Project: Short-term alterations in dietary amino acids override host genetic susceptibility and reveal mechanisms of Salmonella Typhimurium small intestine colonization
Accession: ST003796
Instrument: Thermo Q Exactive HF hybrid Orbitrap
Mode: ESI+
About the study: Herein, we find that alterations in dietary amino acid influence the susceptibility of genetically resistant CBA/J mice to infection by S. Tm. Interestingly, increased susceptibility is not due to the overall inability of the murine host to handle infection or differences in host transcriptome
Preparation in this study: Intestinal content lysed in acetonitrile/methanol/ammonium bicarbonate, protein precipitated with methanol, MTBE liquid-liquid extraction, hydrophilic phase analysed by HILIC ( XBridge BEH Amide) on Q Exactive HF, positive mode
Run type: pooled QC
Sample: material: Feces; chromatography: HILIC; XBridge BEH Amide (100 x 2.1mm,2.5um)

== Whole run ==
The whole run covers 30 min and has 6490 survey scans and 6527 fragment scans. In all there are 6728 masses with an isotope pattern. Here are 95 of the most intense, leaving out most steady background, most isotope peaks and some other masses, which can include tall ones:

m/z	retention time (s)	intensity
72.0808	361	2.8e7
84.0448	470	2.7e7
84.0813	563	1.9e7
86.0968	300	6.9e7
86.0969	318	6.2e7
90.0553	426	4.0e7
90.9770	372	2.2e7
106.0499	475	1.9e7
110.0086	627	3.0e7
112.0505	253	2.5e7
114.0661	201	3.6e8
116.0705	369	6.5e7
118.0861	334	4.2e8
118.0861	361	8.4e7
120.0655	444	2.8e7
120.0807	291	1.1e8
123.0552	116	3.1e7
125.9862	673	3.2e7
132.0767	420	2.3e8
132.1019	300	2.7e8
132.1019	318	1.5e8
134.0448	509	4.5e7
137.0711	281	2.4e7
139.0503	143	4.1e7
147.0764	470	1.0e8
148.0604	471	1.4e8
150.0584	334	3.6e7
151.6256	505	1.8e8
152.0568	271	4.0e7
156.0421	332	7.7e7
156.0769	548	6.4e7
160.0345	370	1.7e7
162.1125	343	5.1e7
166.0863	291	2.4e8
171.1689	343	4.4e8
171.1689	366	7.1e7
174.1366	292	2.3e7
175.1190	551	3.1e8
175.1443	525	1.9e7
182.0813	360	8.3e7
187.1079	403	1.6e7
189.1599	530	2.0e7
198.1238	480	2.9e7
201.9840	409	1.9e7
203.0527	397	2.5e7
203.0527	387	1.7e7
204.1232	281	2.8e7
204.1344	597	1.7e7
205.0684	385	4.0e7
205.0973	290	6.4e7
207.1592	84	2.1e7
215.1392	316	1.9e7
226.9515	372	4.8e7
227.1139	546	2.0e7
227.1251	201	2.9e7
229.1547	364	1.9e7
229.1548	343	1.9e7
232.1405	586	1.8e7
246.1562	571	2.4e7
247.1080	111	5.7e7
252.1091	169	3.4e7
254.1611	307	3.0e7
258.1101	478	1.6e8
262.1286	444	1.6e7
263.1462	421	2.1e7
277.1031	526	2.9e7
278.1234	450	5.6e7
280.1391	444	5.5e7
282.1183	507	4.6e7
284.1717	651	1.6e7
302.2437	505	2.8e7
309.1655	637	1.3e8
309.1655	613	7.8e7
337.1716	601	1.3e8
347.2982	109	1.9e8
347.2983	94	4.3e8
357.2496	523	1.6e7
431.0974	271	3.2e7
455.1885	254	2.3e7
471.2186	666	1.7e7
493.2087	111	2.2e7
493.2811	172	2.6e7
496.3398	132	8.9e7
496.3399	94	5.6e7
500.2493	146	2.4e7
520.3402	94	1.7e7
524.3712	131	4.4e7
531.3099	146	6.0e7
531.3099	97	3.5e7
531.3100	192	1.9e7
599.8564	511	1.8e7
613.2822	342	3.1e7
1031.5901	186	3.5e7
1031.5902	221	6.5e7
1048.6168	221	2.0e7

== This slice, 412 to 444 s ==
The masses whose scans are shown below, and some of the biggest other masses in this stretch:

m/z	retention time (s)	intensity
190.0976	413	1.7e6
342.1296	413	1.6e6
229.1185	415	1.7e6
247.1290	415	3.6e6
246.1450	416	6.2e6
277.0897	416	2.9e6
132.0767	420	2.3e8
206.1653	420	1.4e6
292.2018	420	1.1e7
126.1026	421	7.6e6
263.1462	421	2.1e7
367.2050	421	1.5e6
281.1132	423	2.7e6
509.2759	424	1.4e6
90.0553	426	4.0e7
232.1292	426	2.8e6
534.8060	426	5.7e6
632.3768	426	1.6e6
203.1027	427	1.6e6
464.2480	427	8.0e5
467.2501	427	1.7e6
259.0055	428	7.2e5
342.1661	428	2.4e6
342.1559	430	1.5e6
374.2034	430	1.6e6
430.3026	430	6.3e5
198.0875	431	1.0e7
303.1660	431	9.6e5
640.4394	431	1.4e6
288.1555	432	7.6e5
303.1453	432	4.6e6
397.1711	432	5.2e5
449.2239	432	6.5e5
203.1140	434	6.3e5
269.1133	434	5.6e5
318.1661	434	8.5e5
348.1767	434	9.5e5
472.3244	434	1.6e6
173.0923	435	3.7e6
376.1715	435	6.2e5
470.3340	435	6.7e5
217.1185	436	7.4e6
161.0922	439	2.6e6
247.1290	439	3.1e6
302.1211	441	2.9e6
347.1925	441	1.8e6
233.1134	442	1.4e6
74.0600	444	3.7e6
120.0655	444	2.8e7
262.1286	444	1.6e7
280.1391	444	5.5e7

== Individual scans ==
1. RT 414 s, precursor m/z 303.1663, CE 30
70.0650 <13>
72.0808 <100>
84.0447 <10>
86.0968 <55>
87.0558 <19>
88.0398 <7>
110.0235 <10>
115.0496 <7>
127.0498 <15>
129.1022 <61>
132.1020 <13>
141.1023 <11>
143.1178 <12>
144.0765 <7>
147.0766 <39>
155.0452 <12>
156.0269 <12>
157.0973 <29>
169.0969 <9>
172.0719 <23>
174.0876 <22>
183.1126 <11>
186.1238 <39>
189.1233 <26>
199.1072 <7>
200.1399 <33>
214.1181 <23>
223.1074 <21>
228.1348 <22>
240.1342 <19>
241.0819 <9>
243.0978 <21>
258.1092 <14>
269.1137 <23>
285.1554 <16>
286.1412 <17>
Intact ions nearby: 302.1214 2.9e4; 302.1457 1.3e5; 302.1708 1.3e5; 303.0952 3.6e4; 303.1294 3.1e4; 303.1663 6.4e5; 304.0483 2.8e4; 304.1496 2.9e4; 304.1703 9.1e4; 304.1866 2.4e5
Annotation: Ion C12H23N4O5+, likely [M+H]+ of C12H22N4O5; structure open.

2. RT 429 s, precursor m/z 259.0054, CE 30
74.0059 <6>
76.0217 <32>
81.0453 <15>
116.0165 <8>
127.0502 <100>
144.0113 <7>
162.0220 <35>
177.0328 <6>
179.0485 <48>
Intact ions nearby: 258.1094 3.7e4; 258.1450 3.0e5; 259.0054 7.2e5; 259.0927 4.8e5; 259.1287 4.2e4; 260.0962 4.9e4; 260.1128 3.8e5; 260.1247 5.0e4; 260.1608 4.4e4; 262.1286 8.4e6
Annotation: Neutral losses: SO3 to 179.0485. Candidate ion formulas, none certain: C5H11N2O6S2+, score 0.26.

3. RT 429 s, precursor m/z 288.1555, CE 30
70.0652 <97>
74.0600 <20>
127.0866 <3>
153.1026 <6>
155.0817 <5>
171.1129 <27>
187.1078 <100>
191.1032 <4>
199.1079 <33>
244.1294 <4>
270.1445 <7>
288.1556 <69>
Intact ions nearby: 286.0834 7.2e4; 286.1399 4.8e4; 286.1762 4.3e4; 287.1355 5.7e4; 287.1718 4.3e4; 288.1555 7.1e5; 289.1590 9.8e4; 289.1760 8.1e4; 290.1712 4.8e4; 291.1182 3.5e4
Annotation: Fragment formulas: 199.1079 C9H15N2O3+, 187.1078 C8H15N2O3+, 70.0652 C4H8N+. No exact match. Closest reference: H-thr-pro-oh, CC(O)C(N)C(=O)N1CCCC1C(=O)O ([M+H]+ 217.1183), shifted by +71.0371 (+C3H5NO). So [M+H]+ of C12H21N3O5. The formula is firmer than the structure.

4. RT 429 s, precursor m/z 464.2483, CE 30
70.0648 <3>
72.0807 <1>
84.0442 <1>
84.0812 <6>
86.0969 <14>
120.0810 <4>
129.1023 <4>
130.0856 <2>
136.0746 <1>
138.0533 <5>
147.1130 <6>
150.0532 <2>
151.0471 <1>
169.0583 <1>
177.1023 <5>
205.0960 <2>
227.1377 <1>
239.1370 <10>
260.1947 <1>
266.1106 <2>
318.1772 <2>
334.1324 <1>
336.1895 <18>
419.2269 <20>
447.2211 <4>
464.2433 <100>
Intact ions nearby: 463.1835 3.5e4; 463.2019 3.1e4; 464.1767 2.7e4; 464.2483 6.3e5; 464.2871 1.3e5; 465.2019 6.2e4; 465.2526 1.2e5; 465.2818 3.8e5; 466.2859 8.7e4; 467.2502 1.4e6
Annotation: Neutral losses: NH3 to 447.2211, CH3NO to 419.2269. Fragments with one fitting formula: 147.1130 C6H15N2O2+, 129.1023 C6H13N2O+, 120.0810 C8H10N+, 86.0969 C5H12N+, 84.0812 C5H10N+. Candidate ion formulas, none certain: C20H35N5NaO6+, score 0.09.

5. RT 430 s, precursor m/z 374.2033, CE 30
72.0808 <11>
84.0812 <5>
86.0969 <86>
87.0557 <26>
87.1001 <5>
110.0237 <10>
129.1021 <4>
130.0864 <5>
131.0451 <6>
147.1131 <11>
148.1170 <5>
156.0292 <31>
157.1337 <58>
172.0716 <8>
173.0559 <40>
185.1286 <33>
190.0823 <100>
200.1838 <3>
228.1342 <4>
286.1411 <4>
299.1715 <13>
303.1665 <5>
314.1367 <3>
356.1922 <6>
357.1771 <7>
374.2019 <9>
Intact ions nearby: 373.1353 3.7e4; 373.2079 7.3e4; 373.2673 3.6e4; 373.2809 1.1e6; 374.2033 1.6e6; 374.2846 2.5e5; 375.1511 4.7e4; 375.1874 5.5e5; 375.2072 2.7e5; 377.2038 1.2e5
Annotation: Assigned product ions: 190.0823 C6H12N3O4+, 157.1337 C8H17N2O+, 86.0969 C5H12N+. Ion C15H28N5O6+, likely [M+H]+ of C15H27N5O6; structure open.

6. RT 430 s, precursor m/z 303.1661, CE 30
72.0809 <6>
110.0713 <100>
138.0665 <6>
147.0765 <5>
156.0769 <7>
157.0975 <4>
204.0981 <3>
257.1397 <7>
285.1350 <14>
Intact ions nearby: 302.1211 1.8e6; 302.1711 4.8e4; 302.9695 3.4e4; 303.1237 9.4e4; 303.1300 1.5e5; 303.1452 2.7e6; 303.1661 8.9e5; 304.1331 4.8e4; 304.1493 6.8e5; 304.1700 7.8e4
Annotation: Ion C12H23N4O5+, likely [M+H]+ of C12H22N4O5; structure open.

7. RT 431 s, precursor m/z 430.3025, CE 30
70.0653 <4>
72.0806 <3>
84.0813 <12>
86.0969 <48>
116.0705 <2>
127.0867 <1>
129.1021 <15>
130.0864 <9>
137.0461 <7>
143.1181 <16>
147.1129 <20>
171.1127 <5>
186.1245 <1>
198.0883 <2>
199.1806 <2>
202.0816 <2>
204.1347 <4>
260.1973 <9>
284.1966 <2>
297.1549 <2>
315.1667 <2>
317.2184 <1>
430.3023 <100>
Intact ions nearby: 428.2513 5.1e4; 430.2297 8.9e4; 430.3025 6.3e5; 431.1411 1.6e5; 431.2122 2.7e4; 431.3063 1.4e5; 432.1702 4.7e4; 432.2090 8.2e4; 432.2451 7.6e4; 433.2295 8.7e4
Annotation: Peaks explained: 147.1129 C6H15N2O2+, 86.0969 C5H12N+. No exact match. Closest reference: isoleucylisoleucyllysine, CCC(C)C(N)C(=O)NC(C(=O)NC(CCCCN)C(=O)O)C(C)CC ([M+H]+ 373.2809), shifted by +57.0215 (+C2H3NO). Formula C20H39N5O5, [M+H]+. The scaffold is a hypothesis.

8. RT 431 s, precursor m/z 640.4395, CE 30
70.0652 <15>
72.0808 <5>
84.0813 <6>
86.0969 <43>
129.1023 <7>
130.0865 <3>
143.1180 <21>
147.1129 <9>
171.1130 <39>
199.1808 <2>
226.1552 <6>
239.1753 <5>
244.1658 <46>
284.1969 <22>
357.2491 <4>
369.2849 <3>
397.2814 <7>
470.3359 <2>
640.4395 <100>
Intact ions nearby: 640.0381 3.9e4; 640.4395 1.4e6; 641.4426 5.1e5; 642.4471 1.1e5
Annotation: Assigned ions: 244.1658 C11H22N3O3+, 86.0969 C5H12N+. Ion C31H58N7O7+, likely [M+H]+ of C31H57N7O7; structure open.

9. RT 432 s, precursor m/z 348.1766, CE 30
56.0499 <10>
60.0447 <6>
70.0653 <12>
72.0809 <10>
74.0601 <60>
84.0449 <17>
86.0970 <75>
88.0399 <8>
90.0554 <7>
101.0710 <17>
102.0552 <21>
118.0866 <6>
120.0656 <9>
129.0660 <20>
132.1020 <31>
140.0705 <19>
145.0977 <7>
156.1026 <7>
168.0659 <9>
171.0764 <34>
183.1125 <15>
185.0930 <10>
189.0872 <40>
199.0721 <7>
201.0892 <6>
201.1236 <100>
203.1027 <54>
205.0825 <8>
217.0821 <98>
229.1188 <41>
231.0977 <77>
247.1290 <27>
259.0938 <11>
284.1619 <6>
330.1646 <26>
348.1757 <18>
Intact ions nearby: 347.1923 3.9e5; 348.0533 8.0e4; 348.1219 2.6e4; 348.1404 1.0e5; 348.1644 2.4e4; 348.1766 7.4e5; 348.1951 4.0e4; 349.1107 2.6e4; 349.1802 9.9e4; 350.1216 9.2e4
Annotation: Ion C14H26N3O7+, likely [M+H]+ of C14H25N3O7; structure open.

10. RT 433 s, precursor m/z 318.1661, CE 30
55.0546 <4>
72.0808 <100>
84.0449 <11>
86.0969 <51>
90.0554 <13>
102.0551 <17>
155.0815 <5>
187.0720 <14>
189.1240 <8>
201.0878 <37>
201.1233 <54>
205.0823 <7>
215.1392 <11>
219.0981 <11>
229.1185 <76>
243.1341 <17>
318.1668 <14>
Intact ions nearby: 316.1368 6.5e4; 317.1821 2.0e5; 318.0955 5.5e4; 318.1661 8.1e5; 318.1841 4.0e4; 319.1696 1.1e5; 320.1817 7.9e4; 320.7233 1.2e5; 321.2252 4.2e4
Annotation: Ion C13H24N3O6+, likely [M+H]+ of C13H23N3O6; structure open.

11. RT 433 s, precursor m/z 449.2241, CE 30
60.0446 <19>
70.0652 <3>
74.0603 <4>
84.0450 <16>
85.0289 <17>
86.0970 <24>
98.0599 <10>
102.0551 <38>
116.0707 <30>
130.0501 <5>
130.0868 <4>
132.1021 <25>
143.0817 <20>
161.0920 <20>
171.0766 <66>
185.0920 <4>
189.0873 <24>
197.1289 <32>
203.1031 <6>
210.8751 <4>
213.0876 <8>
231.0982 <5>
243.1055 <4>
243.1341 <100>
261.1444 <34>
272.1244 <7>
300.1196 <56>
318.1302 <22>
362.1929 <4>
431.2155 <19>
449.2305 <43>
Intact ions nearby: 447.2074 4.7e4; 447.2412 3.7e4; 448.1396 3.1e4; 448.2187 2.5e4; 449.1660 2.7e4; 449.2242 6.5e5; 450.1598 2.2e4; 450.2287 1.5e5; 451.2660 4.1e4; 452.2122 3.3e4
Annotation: Ion C18H33N4O9+, likely [M+H]+ of C18H32N4O9; structure open.
Possible structures for C18H32N4O9 [M+H]+ (probability):
- CC(C)CC(NC(=O)C(CCC(=O)O)NC(=O)C(NC(=O)C(N)CO)C(C)O)C(=O)O (in silico) 12%
- CCC(C)C(NC(=O)C(CCC(=O)O)NC(=O)C(NC(=O)C(N)CO)C(C)O)C(=O)O (in silico) 3%
- none of these 85%

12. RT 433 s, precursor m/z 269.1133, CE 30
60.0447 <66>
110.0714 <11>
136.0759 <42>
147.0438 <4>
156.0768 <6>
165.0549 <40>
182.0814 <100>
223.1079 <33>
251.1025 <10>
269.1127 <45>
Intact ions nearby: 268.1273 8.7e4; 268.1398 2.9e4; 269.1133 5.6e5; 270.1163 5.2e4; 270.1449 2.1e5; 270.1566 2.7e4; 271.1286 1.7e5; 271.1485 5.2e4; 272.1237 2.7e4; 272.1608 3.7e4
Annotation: Neutral losses: H2O (water) to 251.1025, CH2O2 (formic acid (or H2O + CO)) to 223.1079, C3H5NO2 (a serine residue) to 182.0814. Characteristic ions: 136.0759 tyrosine immonium. Ser-Tyr, C12H16N2O5, [M+H]+, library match (level 2). SMILES NC(CO)C(=O)NC(Cc1ccc(O)cc1)C(=O)O

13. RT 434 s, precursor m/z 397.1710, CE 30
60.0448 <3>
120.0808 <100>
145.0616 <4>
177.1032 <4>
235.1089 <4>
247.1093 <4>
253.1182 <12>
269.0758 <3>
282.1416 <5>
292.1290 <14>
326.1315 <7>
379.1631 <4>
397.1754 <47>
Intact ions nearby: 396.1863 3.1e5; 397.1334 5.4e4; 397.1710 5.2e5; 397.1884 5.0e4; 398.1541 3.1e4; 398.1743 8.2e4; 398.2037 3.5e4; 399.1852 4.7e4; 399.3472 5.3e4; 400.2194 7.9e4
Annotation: Ion C17H25N4O7+, likely [M+H]+ of C17H24N4O7; structure open. Likely class: Polypeptides.
Possible structures for C17H24N4O7 [M+H]+ (probability):
- NCC(=O)NC(CO)C(=O)NC(Cc1ccccc1)C(=O)NC(CO)C(=O)O (in silico) 22%
- none of these 78%

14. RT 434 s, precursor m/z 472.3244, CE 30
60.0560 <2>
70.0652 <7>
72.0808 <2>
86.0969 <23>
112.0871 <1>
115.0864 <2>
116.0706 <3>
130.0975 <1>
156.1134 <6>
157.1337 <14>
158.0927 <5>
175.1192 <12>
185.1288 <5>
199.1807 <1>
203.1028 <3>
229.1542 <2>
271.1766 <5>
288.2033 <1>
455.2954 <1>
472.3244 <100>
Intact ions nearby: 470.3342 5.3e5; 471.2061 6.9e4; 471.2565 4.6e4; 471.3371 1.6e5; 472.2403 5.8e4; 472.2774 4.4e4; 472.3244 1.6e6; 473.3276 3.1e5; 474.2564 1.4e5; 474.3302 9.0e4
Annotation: Fragment formulas: 175.1192 C6H15N4O2+, 157.1337 C8H17N2O+, 86.0969 C5H12N+, 70.0652 C4H8N+. Ion C21H42N7O5+, likely [M+H]+ of C21H41N7O5; structure open.

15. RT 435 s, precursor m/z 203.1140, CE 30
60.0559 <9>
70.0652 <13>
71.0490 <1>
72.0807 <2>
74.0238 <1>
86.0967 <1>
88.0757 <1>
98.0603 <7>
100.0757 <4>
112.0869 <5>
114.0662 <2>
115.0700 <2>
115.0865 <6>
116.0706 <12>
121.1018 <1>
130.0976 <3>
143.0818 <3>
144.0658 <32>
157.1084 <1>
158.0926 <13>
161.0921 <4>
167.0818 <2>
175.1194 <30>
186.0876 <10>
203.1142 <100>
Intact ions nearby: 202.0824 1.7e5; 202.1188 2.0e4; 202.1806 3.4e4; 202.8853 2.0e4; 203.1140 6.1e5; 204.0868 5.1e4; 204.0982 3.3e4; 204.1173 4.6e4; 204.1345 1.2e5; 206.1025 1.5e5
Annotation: Assigned ions: 175.1194 C6H15N4O2+, 144.0658 C6H10NO3+. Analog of C4:0 N-Acyl Arginine (CCCC(=O)NC(CCCN=C(N)N)C(=O)O); mass difference -42.0470, -C3H6. Likely C7H14N4O3, observed as [M+H]+. The scaffold is a hypothesis.

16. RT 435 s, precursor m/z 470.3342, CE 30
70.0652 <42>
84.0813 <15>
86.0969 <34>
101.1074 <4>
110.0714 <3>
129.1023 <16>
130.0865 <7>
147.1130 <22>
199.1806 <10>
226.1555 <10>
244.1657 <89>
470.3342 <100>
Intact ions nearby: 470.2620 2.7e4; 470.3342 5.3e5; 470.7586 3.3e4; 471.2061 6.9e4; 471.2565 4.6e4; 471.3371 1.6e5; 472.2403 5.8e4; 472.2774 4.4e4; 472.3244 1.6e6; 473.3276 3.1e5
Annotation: Ion formula C23H44N5O5+; adduct and structure open. Likely class: Polypeptides.

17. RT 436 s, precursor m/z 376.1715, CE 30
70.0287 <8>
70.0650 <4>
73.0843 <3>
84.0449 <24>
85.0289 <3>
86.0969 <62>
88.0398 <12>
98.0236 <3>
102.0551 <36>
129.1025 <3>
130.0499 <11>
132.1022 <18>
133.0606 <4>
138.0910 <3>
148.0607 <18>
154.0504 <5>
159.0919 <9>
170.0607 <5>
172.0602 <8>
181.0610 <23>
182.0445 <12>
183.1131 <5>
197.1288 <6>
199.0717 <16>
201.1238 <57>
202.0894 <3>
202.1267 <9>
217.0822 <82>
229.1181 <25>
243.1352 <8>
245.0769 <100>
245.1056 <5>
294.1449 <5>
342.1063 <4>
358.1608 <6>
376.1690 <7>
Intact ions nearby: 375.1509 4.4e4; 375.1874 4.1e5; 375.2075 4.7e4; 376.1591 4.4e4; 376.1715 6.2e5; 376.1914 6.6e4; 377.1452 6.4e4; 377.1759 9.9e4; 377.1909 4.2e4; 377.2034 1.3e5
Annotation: Fragment formulas: 245.0769 C9H13N2O6+, 217.0822 C8H13N2O5+, 86.0969 C5H12N+. Ion C15H26N3O8+, likely [M+H]+ of C15H25N3O8; structure open.
Possible structures for C15H25N3O8 [M+H]+ (probability):
- Asp-Glu-Leu, CC(C)CC(NC(=O)C(CCC(=O)O)NC(=O)C(N)CC(=O)O)C(=O)O 10%
- Asp-Glu-Ile, CCC(C)C(NC(=O)C(CCC(=O)O)NC(=O)C(N)CC(=O)O)C(=O)O 7%
- Glu-Asp-Ile, CCC(C)C(NC(=O)C(CC(=O)O)NC(=O)C(N)CCC(=O)O)C(=O)O 4%
- none of these 79%

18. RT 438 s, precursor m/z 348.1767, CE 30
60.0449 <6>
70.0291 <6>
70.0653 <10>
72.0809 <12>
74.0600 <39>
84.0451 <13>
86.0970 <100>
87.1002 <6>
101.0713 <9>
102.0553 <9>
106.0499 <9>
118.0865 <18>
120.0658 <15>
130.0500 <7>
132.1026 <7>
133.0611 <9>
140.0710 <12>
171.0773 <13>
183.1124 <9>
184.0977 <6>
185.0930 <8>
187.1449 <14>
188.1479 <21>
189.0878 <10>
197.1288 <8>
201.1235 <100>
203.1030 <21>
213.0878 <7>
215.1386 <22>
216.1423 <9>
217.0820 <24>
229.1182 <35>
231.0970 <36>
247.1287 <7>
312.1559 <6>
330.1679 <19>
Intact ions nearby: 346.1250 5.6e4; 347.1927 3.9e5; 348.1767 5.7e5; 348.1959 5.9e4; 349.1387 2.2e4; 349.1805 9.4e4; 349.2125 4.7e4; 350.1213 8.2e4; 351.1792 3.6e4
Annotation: Ion C14H26N3O7+, likely [M+H]+ of C14H25N3O7; structure open.

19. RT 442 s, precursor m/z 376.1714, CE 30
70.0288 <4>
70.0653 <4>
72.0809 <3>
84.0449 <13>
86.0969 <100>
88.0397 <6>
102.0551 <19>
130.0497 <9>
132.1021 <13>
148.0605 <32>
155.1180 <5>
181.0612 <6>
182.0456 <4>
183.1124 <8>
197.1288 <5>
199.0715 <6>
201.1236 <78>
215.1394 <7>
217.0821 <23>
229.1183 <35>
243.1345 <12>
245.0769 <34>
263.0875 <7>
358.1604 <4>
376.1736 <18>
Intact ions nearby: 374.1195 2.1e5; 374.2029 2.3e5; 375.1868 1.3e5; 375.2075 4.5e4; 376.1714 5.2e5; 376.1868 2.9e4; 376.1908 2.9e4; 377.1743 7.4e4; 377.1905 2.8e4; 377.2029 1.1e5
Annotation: [M+H]+ of C15H25N3O8; a weak lead is Ile-Asp-Glu, CCC(C)C(N)C(=O)NC(CC(=O)O)C(=O)NC(CCC(=O)O)C(=O)O or something close to it.
Possible structures for C15H25N3O8 [M+H]+ (probability):
- Ile-Asp-Glu, CCC(C)C(N)C(=O)NC(CC(=O)O)C(=O)NC(CCC(=O)O)C(=O)O 38%
- Leu-Asp-Glu, CC(C)CC(N)C(=O)NC(CC(=O)O)C(=O)NC(CCC(=O)O)C(=O)O 5%
- none of these 57%

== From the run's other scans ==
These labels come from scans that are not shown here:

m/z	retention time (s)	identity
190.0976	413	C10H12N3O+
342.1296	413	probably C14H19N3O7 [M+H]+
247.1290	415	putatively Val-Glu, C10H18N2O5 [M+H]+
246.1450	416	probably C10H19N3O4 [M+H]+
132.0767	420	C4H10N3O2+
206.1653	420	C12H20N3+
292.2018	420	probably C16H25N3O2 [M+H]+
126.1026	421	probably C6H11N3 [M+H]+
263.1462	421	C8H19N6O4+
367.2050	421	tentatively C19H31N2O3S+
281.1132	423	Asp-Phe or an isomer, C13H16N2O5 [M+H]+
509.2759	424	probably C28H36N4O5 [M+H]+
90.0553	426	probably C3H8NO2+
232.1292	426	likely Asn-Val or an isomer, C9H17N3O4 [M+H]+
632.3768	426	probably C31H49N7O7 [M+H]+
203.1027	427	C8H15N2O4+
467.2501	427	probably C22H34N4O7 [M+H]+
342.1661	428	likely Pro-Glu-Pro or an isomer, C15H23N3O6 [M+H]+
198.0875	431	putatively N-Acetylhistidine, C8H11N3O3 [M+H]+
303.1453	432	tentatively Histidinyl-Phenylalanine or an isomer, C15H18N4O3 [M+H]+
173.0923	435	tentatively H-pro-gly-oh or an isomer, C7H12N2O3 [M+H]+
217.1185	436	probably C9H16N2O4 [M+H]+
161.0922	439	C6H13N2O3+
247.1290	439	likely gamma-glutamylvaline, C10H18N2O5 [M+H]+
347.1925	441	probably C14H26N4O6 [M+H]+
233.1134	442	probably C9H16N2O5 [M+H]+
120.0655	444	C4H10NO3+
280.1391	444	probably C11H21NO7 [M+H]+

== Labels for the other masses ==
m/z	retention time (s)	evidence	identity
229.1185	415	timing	probably [M+H-H2O]+ of the molecule that gives 247.1290 (putatively Val-Glu)
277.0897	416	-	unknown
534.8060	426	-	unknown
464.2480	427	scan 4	unknown
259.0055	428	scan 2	unknown
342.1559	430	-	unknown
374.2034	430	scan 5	probably C15H27N5O6 [M+H]+
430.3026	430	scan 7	probably C20H39N5O5 [M+H]+
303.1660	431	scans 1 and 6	probably C12H22N4O5 [M+H]+
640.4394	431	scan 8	probably C31H57N7O7 [M+H]+
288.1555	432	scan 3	probably C12H21N3O5 [M+H]+
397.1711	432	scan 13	probably C17H24N4O7 [M+H]+
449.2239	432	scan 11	probably C18H32N4O9 [M+H]+
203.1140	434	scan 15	probably C7H14N4O3 [M+H]+
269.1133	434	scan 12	putatively Ser-Tyr, C12H16N2O5 [M+H]+
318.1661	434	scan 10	probably C13H23N3O6 [M+H]+
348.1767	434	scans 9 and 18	probably C14H25N3O7 [M+H]+
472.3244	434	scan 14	probably C21H41N7O5 [M+H]+
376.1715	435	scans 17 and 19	tentatively Ile-Asp-Glu or an isomer, C15H25N3O8 [M+H]+
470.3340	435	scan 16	C23H44N5O5+
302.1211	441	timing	probably [M+Na]+ of the molecule that gives 280.1391 (C11H21NO7)
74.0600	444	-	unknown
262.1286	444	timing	probably [M+H-H2O]+ of the molecule that gives 280.1391 (C11H21NO7)

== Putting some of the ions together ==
- At 415 s, 2 masses probably come from one molecule, putatively Val-Glu (C10H18N2O5): 247.1290 [M+H]+ and 229.1185 [M+H-H2O]+.
- At 444 s, 3 masses probably come from one molecule, C11H21NO7: 280.1391 [M+H]+, 302.1211 [M+Na]+ and 262.1286 [M+H-H2O]+.